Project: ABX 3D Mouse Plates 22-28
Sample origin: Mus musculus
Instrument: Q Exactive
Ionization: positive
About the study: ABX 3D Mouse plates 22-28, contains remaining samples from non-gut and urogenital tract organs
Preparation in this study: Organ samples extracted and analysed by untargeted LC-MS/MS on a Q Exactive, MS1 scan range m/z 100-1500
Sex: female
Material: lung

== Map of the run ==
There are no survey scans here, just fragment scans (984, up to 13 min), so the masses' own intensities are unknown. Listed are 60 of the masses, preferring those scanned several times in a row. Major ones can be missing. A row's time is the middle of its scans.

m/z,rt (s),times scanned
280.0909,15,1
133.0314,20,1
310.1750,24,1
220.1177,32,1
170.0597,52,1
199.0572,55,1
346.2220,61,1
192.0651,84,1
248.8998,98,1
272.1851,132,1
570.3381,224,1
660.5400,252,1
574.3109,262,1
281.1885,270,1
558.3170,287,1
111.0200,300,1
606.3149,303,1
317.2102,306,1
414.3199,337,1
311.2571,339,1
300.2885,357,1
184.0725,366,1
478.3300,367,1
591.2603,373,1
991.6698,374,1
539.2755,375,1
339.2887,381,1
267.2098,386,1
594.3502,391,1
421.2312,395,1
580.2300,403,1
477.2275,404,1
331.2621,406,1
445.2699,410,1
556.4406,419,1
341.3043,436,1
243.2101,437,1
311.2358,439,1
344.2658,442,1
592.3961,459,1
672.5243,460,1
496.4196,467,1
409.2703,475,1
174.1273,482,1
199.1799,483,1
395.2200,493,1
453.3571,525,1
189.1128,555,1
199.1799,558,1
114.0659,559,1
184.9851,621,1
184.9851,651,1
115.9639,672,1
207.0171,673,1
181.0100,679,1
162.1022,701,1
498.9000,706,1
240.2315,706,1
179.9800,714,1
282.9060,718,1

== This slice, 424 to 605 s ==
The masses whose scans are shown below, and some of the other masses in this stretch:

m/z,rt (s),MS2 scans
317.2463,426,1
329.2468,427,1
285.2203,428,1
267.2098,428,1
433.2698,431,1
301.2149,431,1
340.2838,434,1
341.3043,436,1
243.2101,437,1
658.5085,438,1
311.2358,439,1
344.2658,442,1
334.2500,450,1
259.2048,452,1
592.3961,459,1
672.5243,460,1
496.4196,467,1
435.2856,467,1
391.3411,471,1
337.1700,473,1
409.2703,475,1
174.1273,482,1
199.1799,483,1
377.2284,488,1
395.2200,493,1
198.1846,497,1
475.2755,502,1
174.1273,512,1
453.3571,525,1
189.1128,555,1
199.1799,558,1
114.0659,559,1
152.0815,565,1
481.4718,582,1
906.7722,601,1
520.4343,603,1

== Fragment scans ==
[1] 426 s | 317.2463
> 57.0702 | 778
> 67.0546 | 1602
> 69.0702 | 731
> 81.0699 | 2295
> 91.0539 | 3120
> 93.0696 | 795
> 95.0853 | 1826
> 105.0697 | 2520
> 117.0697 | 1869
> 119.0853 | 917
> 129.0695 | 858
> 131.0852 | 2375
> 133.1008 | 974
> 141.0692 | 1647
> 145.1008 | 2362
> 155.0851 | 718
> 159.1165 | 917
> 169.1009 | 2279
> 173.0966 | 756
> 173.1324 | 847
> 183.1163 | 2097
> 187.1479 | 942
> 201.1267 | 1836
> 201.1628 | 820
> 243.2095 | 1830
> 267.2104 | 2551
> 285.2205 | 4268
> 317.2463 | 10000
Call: The ion is C21H33O2+. Estimated probability 1.00.
Assigned peaks: 317.2463 = C21H33O2+ precursor; 285.2205 = C20H29O+ (loss of CH4O); 267.2104 = C20H27+; 243.2095 = C18H27+ (loss of C3H6O2); 201.1628 = C15H21+ (loss of C6H12O2); 201.1267 = C14H17O+ (loss of C7H16O); 187.1479 = C14H19+ (loss of C7H14O2); 173.1324 = C13H17+ (loss of C8H16O2); 173.0966 = C12H13O+ (loss of C9H20O); 169.1009 = C13H13+; 159.1165 = C12H15+ (loss of C9H18O2); 155.0851 = C12H11+; 145.1008 = C11H13+ (loss of C10H20O2); 141.0692 = C11H9+; 133.1008 = C10H13+ (loss of C11H20O2); 131.0852 = C10H11+ (loss of C11H22O2); 129.0695 = C10H9+ (loss of C11H24O2); 119.0853 = C9H11+ (loss of C12H22O2); 117.0697 = C9H9+; 105.0697 = C8H9+; 95.0853 = C7H11+; 93.0696 = C7H9+; 91.0539 = C7H7+; 81.0699 = C6H9+; 69.0702 = C5H9+; 67.0546 = C5H7+; 57.0702 = C4H9+

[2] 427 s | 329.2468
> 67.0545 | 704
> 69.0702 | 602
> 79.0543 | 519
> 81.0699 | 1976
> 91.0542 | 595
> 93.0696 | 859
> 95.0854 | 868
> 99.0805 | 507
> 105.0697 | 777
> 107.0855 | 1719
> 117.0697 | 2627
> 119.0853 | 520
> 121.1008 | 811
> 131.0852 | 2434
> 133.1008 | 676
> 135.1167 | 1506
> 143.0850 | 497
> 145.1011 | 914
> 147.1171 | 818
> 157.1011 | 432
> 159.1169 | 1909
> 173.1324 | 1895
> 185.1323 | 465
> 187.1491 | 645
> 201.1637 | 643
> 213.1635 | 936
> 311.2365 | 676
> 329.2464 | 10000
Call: The ion is C22H33O2+. Estimated probability 1.00.
Assigned peaks: 329.2464 = C22H33O2+ precursor; 311.2365 = C22H31O+ (loss of H2O); 213.1635 = C16H21+ (loss of C6H12O2); 201.1637 = C15H21+ (loss of C7H12O2); 185.1323 = C14H17+ (loss of C8H16O2); 173.1324 = C13H17+ (loss of C9H16O2); 159.1169 = C12H15+ (loss of C10H18O2); 157.1011 = C12H13+ (loss of C10H20O2); 147.1171 = C11H15+ (loss of C11H18O2); 145.1011 = C11H13+ (loss of C11H20O2); 143.0850 = C11H11+ (loss of C11H22O2); 135.1167 = C10H15+ (loss of C12H18O2); 133.1008 = C10H13+ (loss of C12H20O2); 131.0852 = C10H11+ (loss of C12H22O2); 121.1008 = C9H13+; 119.0853 = C9H11+; 117.0697 = C9H9+; 107.0855 = C8H11+; 105.0697 = C8H9+; 99.0805 = C6H11O+; 95.0854 = C7H11+; 93.0696 = C7H9+; 91.0542 = C7H7+; 81.0699 = C6H9+; 79.0543 = C6H7+; 69.0702 = C5H9+; 67.0545 = C5H7+

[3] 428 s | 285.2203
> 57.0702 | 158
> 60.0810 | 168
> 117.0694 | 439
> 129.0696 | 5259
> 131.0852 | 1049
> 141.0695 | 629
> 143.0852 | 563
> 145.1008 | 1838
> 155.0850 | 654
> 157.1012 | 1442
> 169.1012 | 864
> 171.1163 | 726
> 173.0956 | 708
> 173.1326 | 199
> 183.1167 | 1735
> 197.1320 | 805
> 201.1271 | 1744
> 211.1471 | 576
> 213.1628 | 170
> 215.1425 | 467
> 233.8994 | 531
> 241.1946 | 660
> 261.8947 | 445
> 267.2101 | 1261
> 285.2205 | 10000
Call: The ion is C20H29O+. Estimated probability 1.00.
Assigned peaks: 285.2205 = C20H29O+ precursor; 267.2101 = C20H27+ (loss of H2O); 241.1946 = C18H25+ (loss of C2H4O); 215.1425 = C15H19O+ (loss of C5H10); 211.1471 = C16H19+ (loss of C4H10O); 201.1271 = C14H17O+ (loss of C6H12); 197.1320 = C15H17+ (loss of C5H12O); 183.1167 = C14H15+ (loss of C6H14O); 173.0956 = C12H13O+ (loss of C8H16); 171.1163 = C13H15+ (loss of C7H14O); 169.1012 = C13H13+ (loss of C7H16O); 157.1012 = C12H13+ (loss of C8H16O); 155.0850 = C12H11+ (loss of C8H18O); 145.1008 = C11H13+ (loss of C9H16O); 143.0852 = C11H11+ (loss of C9H18O); 141.0695 = C11H9+ (loss of C9H20O); 131.0852 = C10H11+ (loss of C10H18O); 129.0696 = C10H9+ (loss of C10H20O); 117.0694 = C9H9+ (loss of C11H20O)

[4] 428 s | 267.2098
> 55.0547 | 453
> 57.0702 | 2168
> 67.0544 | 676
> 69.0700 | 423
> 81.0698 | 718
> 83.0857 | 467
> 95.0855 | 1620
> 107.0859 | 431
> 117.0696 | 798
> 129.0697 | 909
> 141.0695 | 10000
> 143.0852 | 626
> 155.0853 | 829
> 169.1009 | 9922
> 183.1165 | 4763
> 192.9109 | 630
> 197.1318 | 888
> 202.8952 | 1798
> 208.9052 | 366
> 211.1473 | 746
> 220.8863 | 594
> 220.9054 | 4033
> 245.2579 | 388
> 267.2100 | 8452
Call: The ion is C20H27+. Estimated probability 0.98.
Assigned peaks: 267.2100 = C20H27+ precursor; 211.1473 = C16H19+ (loss of C4H8); 197.1318 = C15H17+ (loss of C5H10); 183.1165 = C14H15+ (loss of C6H12); 169.1009 = C13H13+ (loss of C7H14); 155.0853 = C12H11+ (loss of C8H16); 143.0852 = C11H11+ (loss of C9H16); 141.0695 = C11H9+ (loss of C9H18); 129.0697 = C10H9+ (loss of C10H18); 117.0696 = C9H9+ (loss of C11H18); 107.0859 = C8H11+ (loss of C12H16); 95.0855 = C7H11+ (loss of C13H16); 83.0857 = C6H11+ (loss of C14H16); 81.0698 = C6H9+ (loss of C14H18); 69.0700 = C5H9+ (loss of C15H18); 67.0544 = C5H7+; 57.0702 = C4H9+; 55.0547 = C4H7+

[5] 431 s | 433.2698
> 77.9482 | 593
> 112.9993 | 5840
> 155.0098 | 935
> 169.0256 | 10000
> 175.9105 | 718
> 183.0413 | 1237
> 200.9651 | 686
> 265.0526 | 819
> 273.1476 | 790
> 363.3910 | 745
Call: Tentative formulas, best first: C22H42O6P+, score 0.30.

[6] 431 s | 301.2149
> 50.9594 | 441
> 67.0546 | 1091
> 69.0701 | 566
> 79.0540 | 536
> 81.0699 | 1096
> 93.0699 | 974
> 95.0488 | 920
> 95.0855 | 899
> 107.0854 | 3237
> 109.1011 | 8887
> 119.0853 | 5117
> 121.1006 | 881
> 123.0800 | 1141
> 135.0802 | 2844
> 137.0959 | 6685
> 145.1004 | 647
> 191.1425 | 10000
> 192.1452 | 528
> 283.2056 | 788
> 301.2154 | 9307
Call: The ion is C20H29O2+. Estimated probability 0.99.
Assigned peaks: 301.2154 = C20H29O2+ precursor; 283.2056 = C20H27O+ (loss of H2O); 191.1425 = C13H19O+ (loss of C7H10O); 145.1004 = C11H13+ (loss of C9H16O2); 137.0959 = C9H13O+ (loss of C11H16O); 135.0802 = C9H11O+ (loss of C11H18O); 123.0800 = C8H11O+ (loss of C12H18O); 121.1006 = C9H13+ (loss of C11H16O2); 119.0853 = C9H11+ (loss of C11H18O2); 109.1011 = C8H13+ (loss of C12H16O2); 107.0854 = C8H11+ (loss of C12H18O2); 95.0855 = C7H11+; 95.0488 = C6H7O+; 93.0699 = C7H9+; 81.0699 = C6H9+; 79.0540 = C6H7+; 69.0701 = C5H9+; 67.0546 = C5H7+

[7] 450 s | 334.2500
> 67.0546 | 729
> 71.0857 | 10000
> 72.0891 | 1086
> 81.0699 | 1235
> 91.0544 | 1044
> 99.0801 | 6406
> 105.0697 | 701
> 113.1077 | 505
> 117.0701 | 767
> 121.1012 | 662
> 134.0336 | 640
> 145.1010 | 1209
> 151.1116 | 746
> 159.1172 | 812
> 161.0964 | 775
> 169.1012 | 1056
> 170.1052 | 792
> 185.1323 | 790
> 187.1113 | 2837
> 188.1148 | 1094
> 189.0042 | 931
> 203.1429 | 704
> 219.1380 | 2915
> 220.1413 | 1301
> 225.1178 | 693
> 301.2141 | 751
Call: Low-mass fragments fit 169.1012 C13H13+, 151.1116 C10H15O+, 145.1010 C11H13+, 121.1012 C9H13+, 117.0701 C9H9+, 113.1077 C6H13N2+, 105.0697 C8H9+, 99.0801 C6H11O+, 91.0544 C7H7+, 81.0699 C6H9+, 71.0857 C5H11+, 67.0546 C5H7+.

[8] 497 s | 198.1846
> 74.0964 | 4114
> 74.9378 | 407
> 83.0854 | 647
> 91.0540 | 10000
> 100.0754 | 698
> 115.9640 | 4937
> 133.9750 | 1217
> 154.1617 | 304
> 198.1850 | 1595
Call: Tentative composition C12H24NO+. Estimated probability 0.90.
Assigned peaks: 198.1850 = C12H24NO+ precursor; 100.0754 = C5H10NO+ (loss of C7H14); 91.0540 = C7H7+; 83.0854 = C6H11+ (loss of C6H13NO); 74.0964 = C4H12N+ (loss of C8H12O)

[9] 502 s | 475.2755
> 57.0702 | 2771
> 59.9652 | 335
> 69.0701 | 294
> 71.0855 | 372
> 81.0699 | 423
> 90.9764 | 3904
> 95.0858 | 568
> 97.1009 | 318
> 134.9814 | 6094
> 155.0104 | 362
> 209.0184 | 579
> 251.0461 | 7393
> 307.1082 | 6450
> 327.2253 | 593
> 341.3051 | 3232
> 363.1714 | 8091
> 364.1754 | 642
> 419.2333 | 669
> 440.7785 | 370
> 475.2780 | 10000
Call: Tentative composition C22H45NaO7P+.

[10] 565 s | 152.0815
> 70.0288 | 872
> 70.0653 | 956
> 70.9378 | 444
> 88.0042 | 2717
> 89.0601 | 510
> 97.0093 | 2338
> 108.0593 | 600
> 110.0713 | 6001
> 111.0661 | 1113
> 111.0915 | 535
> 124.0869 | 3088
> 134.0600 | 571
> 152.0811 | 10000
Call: The ion is C7H10N3O+. Estimated probability 0.99.
Assigned peaks: 152.0811 = C7H10N3O+ precursor; 124.0869 = C6H10N3+ (loss of CO); 110.0713 = C5H8N3+ (loss of C2H2O); 70.0653 = C4H8N+ (loss of C3H2N2O); 70.0288 = C3H4NO+ (loss of C4H6N2)

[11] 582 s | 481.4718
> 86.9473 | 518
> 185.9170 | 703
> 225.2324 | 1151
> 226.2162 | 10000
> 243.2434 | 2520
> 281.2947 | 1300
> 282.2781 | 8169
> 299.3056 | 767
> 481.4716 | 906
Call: C30H61N2O2+; most likely C30H60N2O2 as [M+H]+. No structure assigned. Estimated probability 0.95.
Assigned peaks: 481.4716 = C30H61N2O2+ precursor; 299.3056 = C18H39N2O+ (loss of C12H22O); 282.2781 = C18H36NO+ (loss of C12H25NO); 281.2947 = C18H37N2+; 243.2434 = C14H31N2O+; 226.2162 = C14H28NO+; 225.2324 = C14H29N2+
Chance of each structure for C30H60N2O2 [M+H]+: CCCCCCCCCCCCCCCC(=O)NCCNC(=O)CCCCCCCCCCC (in silico) (18%); other (82%)

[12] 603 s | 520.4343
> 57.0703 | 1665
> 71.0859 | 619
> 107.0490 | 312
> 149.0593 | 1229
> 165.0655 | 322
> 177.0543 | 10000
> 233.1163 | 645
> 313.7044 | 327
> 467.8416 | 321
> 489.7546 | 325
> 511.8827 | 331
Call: C32H58NO4+; most likely C32H54O4 as [M+NH4]+. No structure assigned. Estimated probability 0.99.
Assigned peaks: 233.1163 = C14H17O3+; 177.0543 = C10H9O3+; 149.0593 = C9H9O2+; 71.0859 = C5H11+; 57.0703 = C4H9+

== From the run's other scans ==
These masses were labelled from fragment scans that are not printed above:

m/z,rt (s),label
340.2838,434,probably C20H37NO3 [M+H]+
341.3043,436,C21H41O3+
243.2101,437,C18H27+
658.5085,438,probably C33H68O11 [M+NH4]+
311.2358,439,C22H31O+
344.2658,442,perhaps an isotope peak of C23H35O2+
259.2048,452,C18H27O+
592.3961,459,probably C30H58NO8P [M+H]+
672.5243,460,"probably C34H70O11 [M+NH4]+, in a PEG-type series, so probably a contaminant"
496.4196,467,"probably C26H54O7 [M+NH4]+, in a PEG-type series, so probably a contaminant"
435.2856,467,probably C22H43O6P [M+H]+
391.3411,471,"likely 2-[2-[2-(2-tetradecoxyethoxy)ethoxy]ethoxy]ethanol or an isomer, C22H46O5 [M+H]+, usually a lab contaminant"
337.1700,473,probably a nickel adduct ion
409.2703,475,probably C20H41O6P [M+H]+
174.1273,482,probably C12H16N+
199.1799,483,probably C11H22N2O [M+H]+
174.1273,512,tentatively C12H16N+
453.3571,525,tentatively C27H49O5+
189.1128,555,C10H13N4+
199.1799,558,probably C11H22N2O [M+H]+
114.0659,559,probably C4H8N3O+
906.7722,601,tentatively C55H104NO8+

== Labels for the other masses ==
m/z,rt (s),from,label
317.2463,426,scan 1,C21H33O2+
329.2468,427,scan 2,C22H33O2+
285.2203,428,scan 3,C20H29O+
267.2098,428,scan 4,C20H27+
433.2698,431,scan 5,no label
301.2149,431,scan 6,C20H29O2+
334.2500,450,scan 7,no label
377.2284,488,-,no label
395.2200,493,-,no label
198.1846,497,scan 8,tentatively C12H24NO+
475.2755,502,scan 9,tentatively C22H45NaO7P+
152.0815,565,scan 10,C7H10N3O+
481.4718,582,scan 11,probably C30H60N2O2 [M+H]+
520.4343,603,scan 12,probably C32H54O4 [M+NH4]+